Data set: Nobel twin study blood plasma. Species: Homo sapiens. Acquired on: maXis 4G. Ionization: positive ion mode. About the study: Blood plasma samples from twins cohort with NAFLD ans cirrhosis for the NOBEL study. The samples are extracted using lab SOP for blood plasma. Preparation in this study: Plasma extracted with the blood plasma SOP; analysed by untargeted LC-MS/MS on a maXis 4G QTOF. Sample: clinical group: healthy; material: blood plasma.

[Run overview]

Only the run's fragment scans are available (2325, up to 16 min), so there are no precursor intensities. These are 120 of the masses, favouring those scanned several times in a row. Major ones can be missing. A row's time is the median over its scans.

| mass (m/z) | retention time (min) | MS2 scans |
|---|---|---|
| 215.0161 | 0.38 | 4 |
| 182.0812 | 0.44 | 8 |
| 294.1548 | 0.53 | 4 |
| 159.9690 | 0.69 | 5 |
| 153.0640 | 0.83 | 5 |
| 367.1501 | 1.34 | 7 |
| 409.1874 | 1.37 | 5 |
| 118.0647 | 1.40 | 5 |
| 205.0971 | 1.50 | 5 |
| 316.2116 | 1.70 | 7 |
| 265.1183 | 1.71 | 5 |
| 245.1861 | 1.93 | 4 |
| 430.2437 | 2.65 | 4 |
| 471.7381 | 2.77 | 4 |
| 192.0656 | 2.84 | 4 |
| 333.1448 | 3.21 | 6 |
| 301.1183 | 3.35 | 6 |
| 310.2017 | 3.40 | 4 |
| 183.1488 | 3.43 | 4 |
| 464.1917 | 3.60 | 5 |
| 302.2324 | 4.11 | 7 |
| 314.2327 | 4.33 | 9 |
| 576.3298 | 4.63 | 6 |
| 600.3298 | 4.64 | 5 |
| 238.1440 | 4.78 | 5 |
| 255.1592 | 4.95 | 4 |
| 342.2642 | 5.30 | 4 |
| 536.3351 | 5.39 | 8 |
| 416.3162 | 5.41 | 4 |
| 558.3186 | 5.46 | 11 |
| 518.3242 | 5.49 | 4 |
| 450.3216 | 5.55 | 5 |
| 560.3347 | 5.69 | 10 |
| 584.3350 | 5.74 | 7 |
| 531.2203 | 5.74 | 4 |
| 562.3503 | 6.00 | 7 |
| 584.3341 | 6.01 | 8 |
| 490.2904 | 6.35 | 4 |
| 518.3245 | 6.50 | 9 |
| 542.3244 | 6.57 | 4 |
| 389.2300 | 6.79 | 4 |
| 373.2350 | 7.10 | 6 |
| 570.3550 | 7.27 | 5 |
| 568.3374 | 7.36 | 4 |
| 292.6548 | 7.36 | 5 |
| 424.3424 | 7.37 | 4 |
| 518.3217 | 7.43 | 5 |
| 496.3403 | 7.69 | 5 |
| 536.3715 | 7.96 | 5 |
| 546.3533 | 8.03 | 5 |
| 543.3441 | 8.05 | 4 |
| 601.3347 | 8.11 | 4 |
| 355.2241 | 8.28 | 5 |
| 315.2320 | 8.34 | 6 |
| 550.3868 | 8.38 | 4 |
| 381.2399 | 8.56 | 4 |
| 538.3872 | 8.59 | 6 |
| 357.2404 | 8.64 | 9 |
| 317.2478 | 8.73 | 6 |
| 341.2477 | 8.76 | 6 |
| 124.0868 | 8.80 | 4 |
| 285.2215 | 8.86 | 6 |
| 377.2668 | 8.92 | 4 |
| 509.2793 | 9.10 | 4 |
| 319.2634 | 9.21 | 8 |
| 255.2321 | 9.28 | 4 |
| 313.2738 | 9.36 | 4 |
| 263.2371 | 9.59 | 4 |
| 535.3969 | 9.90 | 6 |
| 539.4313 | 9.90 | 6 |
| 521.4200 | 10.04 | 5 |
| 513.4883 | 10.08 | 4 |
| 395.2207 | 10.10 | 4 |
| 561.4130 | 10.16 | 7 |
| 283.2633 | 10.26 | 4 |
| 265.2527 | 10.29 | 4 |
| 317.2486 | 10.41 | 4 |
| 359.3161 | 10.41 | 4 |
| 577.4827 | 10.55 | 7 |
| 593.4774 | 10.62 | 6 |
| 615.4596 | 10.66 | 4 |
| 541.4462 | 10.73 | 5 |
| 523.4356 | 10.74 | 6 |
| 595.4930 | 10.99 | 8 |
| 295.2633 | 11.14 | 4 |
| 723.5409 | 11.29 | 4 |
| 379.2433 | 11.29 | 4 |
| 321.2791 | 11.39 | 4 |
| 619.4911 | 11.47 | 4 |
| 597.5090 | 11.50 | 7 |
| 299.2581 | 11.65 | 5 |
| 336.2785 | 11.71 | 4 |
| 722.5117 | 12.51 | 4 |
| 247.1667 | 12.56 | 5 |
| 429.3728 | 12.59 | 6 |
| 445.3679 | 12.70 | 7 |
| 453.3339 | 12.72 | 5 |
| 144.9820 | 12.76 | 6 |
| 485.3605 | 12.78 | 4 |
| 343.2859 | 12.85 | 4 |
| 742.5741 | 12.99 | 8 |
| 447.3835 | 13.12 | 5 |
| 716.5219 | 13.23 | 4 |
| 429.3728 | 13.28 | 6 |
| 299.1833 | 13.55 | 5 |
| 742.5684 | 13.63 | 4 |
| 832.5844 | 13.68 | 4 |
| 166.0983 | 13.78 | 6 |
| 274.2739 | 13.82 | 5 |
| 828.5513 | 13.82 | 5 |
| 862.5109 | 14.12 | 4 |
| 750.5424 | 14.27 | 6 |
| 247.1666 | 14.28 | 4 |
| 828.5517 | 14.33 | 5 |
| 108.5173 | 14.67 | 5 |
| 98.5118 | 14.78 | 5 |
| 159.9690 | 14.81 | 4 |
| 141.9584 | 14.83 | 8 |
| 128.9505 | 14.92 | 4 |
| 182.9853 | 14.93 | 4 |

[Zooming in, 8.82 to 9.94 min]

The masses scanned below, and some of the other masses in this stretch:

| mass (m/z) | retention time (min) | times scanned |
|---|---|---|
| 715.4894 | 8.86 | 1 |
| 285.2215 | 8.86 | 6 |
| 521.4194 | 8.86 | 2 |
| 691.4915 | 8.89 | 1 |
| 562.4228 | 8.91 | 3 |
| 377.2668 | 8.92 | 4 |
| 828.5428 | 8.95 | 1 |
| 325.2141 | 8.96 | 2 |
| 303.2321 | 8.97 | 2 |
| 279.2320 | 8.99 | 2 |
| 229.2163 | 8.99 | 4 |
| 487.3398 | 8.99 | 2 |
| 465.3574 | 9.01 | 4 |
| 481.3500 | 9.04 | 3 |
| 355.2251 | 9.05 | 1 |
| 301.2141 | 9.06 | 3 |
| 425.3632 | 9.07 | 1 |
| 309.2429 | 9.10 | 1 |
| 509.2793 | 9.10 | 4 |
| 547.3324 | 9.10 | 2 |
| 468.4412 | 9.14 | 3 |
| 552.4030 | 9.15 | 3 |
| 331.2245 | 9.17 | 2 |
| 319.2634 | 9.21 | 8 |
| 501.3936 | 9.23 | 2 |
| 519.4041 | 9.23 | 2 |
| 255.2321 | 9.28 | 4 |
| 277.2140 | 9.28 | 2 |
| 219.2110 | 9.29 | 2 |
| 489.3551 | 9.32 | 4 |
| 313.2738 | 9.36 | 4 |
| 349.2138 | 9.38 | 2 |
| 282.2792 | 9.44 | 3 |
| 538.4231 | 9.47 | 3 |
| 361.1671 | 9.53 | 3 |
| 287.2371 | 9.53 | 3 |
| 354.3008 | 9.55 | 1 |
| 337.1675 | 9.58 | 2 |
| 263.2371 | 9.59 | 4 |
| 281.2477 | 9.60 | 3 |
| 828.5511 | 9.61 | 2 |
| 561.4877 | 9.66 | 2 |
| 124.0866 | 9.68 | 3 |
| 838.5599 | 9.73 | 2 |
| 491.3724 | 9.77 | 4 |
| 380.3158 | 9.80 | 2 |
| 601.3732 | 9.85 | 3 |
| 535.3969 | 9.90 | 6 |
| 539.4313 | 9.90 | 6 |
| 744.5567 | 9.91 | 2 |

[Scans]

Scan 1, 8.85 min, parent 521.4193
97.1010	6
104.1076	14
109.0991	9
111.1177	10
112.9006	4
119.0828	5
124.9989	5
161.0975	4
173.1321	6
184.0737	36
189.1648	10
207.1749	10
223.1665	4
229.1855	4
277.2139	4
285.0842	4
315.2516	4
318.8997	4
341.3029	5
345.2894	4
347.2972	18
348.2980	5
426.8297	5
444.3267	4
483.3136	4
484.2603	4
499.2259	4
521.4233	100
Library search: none. No formula scored well. Fragments with one fitting formula: 173.1321 C13H17+, 97.1010 C7H13+.

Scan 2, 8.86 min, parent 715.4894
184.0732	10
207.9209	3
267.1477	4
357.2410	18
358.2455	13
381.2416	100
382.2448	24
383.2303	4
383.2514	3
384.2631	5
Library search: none. Tentative formulas, best first: C41H67N2O8+, score 0.16.

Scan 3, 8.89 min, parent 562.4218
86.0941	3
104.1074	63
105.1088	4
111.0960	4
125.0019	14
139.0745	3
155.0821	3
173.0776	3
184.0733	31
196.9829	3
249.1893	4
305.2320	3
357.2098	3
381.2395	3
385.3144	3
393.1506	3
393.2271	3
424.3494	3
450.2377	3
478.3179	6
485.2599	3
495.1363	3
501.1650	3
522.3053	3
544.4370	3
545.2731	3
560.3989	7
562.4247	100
Ion formula probably C30H61NO6P+. Estimated probability 0.67. Class: Glycerophospholipids.
Annotated peaks:
- 104.1074 C5H14NO+
- 139.0745 C8H11O2+
- 155.0821 C5H16O3P+
- 184.0733 C5H15NO4P+
- 381.2395 C18H38O6P+
- 562.4247 C30H61NO6P+ precursor

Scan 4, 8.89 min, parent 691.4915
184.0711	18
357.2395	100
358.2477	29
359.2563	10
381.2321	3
Ion formula probably C42H68NaO6+. Estimated probability 0.59.
Annotated peaks:
- 357.2395 C21H34NaO3+
- 358.2477 C21H35NaO3+•

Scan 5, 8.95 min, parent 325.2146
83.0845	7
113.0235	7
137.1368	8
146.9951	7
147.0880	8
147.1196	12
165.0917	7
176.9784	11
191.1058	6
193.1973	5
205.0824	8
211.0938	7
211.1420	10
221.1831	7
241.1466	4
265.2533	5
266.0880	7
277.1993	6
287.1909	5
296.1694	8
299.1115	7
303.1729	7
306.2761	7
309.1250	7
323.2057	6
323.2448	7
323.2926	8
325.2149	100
Composition C20H30NaO2+; not identified further. This ion alone may not settle the call.

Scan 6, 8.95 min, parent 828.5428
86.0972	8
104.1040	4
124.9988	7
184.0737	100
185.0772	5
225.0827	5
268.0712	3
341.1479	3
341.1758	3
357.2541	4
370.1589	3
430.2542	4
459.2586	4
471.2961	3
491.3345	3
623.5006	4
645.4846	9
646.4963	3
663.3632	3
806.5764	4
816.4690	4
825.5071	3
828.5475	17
Ion C44H79NO11P+, likely [M+H]+ of C44H78NO11P; structure open. A better scan would help confirm this. Estimated probability 0.73.
Ranked candidates for C44H78NO11P [M+H]+:
- CCCCCC=CCC1C(=CC2OC2CCCC(=O)OC(COC(=O)CCCCCCCCCCCCCCC)COP(=O)([O-])OCC[N+](C)(C)C)C(=O)CC1O 30%
- CCCCCCC=CCCCCCCCC(=O)OCC(COP(=O)([O-])OCC[N+](C)(C)C)OC(=O)CCCC=CCC1C(O)CC(=O)C1C=CC(O)CCCCC 3%
- CCCCCCC=CCCCCCCCC(=O)OC(COC(=O)CCCC=CCC1C(O)CC(=O)C1C=CC(O)CCCCC)COP(=O)([O-])OCC[N+](C)(C)C 3%
- something else 64%
Annotated peaks:
- 86.0972 C5H12N+
- 124.9988 C2H6O4P+
- 184.0737 C5H15NO4P+

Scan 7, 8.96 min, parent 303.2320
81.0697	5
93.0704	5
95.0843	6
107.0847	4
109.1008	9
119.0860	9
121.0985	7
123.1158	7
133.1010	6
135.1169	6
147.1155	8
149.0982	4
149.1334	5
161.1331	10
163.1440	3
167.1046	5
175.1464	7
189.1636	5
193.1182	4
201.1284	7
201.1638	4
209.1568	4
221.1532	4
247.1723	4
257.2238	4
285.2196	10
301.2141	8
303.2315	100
Composition C20H31O2+; not identified further.

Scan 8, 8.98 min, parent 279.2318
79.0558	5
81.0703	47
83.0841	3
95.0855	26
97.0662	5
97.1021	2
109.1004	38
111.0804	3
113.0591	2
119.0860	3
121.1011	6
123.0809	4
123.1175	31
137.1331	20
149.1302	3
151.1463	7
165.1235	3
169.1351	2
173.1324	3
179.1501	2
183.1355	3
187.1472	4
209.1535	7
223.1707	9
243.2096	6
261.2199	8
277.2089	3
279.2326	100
Likely the lipid FA 18:3 (C18H30O2, [M+H]+). Estimated probability 0.80.
Annotated peaks:
- 81.0703 C6H9+
- 95.0855 C7H11+
- 109.1004 C8H13+
- 111.0804 C7H11O+
- 113.0591 C6H9O2+
- 119.0860 C9H11+
- 121.1011 C9H13+
- 123.0809 C8H11O+
- 123.1175 C9H15+
- 137.1331 C10H17+
- 209.1535 C13H21O2+ (C5H10 lost)
- 243.2096 C18H27+ (2 H2O lost)
- 261.2199 C18H29O+ (H2O lost)
- 279.2326 C18H31O2+ precursor

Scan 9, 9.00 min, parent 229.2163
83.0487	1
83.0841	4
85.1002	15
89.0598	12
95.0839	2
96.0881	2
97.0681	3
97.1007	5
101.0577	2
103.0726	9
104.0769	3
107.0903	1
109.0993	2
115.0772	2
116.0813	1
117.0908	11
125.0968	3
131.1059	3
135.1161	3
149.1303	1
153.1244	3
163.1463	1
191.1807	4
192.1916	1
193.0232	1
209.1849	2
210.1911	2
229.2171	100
Composition C14H29O2+; not identified further. Estimated probability 0.98. Class: Fatty Acyls. A better scan would help confirm this.
Annotated peaks:
- 83.0487 C5H7O+
- 85.1002 C6H13+
- 97.1007 C7H13+
- 117.0908 C6H13O2+
- 125.0968 C8H13O+
- 131.1059 C7H15O2+ (C7H14 lost)
- 229.2171 C14H29O2+ precursor

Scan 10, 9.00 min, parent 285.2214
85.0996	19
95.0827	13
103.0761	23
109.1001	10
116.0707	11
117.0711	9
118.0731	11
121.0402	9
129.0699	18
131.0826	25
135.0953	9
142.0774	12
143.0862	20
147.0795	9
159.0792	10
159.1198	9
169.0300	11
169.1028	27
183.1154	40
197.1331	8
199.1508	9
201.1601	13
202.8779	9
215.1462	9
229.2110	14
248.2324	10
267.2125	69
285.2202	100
Ion formula probably C20H29O+.

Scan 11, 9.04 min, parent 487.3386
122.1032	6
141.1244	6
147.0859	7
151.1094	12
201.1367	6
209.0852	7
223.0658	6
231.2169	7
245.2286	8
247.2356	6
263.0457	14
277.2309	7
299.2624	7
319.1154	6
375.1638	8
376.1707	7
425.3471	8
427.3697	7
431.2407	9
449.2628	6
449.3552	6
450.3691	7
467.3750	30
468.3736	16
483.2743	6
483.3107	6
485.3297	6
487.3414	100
Ion formula probably C28H48NaO5+. This ion alone may not settle the call.

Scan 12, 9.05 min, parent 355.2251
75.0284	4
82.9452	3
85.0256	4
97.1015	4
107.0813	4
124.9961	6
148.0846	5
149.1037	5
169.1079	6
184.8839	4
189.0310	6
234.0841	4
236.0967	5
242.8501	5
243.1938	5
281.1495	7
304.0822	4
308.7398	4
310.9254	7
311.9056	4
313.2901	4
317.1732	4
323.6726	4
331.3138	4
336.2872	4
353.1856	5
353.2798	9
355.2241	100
Ion formula probably C21H32NaO3+. A better scan would help confirm this.

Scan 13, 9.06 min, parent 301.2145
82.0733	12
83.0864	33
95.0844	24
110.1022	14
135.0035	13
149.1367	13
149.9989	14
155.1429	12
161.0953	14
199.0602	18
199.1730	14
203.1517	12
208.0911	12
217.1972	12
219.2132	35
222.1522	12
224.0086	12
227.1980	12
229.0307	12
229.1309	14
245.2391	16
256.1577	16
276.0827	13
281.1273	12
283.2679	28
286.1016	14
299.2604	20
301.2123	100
Appears at about the same time as scan 8, and the two masses fit one molecule, C18H30O2, as [M+H]+ there and [M+Na]+ here. That would make the ion C18H30NaO2+.

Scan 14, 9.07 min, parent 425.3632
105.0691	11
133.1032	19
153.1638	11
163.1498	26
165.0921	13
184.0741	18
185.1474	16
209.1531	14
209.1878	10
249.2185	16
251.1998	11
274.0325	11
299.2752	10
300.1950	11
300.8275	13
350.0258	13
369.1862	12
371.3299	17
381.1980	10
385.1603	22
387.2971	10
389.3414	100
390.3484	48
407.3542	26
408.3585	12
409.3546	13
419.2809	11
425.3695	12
Composition C26H49O4+; not identified further.

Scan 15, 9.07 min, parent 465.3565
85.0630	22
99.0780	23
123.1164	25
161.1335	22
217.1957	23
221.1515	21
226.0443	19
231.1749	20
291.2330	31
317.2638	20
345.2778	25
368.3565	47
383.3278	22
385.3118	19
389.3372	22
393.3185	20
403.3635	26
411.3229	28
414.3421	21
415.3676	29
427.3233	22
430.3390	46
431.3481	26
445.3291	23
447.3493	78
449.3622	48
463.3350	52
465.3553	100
Composition C28H49O5+; not identified further. A better scan would help confirm this.

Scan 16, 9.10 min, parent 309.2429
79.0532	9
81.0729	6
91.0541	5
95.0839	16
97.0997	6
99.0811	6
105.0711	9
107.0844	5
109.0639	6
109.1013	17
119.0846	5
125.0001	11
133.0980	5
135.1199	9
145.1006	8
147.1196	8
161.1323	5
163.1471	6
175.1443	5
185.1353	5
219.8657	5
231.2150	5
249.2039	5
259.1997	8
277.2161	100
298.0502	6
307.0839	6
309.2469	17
Ion formula probably C19H33O3+. Estimated probability 0.89.
Annotated peaks:
- 79.0532 C6H7+
- 91.0541 C7H7+
- 99.0811 C6H11O+
- 107.0844 C8H11+
- 109.0639 C7H9O+
- 109.1013 C8H13+
- 119.0846 C9H11+
- 145.1006 C11H13+
- 161.1323 C12H17+
- 163.1471 C12H19+
- 277.2161 C18H29O2+ (CH4O lost)

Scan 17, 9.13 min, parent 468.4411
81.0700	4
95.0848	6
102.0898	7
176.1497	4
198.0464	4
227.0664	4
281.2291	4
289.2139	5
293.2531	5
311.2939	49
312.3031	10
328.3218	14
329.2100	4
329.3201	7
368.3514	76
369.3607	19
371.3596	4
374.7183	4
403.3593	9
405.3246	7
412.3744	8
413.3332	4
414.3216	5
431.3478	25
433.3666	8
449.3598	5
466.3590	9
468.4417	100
Composition C29H58NO3+; not identified further. Estimated probability 0.91.
Ranked candidates for C29H57NO3 [M+H]+:
- CCCCCCCCCCCCCCCCCC(=O)OCCN1C(C)(C)CC(O)CC1(C)C 10%
- something else 90%
Annotated peaks:
- 81.0700 C6H9+
- 95.0848 C7H11+
- 311.2939 C20H39O2+
- 328.3218 C20H42NO2+
- 368.3514 C23H46NO2+
- 468.4417 C29H58NO3+ precursor

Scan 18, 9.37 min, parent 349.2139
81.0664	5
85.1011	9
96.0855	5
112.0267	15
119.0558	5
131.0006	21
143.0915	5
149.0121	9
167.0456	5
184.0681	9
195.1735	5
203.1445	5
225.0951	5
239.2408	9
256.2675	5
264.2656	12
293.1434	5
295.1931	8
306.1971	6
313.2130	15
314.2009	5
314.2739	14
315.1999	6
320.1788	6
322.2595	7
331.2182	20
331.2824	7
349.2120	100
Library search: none. No formula scored well. Fragments with one fitting formula: 85.1011 C6H13+.

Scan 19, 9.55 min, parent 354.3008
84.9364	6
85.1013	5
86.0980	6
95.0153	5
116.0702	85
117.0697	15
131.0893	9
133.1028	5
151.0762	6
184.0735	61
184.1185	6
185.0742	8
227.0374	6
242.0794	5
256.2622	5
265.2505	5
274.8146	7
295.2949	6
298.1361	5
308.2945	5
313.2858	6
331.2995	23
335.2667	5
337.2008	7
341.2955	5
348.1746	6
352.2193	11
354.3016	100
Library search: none. No formula scored well. Fragments with one fitting formula: 117.0697 C9H9+, 116.0702 C5H10NO2+, 85.1013 C6H13+.

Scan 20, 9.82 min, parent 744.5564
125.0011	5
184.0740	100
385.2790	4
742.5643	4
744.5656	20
Composition C41H79NO8P+; not identified further. Estimated probability 0.95. Class: Glycerophospholipids. A better scan would help confirm this.
Annotated peaks:
- 184.0740 C5H15NO4P+

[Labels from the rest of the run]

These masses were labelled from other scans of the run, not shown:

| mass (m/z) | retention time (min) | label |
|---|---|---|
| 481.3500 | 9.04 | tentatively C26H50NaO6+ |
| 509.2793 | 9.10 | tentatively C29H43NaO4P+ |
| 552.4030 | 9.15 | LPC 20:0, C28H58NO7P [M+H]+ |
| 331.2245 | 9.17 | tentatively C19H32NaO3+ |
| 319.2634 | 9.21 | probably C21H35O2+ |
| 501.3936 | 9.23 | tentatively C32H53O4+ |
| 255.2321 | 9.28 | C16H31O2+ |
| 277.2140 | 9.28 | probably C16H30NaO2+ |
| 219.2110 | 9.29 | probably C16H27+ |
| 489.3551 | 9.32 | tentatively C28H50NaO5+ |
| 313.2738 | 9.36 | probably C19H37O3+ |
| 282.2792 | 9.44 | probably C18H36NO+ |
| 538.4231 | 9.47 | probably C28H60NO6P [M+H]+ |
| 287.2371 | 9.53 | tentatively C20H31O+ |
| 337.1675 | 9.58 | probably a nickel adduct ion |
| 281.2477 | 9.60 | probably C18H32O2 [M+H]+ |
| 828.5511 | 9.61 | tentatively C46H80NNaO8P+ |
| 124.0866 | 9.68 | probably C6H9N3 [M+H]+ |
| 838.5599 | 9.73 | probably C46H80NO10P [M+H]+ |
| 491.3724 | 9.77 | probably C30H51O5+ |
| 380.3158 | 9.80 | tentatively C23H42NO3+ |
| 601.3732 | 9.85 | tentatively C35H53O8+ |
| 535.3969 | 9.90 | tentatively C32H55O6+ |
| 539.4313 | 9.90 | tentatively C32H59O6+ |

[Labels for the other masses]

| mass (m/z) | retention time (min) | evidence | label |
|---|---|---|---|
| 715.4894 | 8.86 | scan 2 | unassigned |
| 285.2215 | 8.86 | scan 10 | tentatively C20H29O+ |
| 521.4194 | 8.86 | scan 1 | unassigned |
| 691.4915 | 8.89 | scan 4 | tentatively C42H68NaO6+ |
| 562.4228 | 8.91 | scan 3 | tentatively C30H61NO6P+ |
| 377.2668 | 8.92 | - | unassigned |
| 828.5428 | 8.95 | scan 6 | probably C44H78NO11P [M+H]+ |
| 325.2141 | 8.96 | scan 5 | probably C20H30NaO2+ |
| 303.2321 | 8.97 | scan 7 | probably C20H31O2+ |
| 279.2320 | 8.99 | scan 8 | likely FA 18:3, C18H30O2 [M+H]+ |
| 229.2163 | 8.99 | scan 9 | probably C14H29O2+ |
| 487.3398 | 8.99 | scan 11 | tentatively C28H48NaO5+ |
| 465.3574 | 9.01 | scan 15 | probably C28H49O5+ |
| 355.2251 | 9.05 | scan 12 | tentatively C21H32NaO3+ |
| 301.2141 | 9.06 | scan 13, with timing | probably [M+Na]+ of the molecule that gives 279.2320 (likely FA 18:3) |
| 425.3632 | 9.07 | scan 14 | probably C26H49O4+ |
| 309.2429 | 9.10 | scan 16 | tentatively C19H33O3+ |
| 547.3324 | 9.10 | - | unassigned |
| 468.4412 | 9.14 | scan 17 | C29H58NO3+ |
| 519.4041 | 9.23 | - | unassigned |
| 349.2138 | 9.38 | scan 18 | unassigned |
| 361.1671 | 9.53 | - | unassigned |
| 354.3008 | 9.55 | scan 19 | unassigned |
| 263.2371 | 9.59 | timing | probably [M+H-H2O]+ of the molecule that gives 281.2477 (C18H32O2) |
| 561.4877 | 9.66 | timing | probably [2M+H]+ of the molecule that gives 281.2477 (C18H32O2) |
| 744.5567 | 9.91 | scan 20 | probably C41H79NO8P+ |

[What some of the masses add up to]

- At 8.99 min, 2 masses probably come from one molecule, likely FA 18:3 (C18H30O2): 279.2320 [M+H]+ and 301.2141 [M+Na]+.
- At 9.60 min, 3 masses probably come from one molecule, C18H32O2: 281.2477 [M+H]+, 263.2371 [M+H-H2O]+ and 561.4877 [2M+H]+.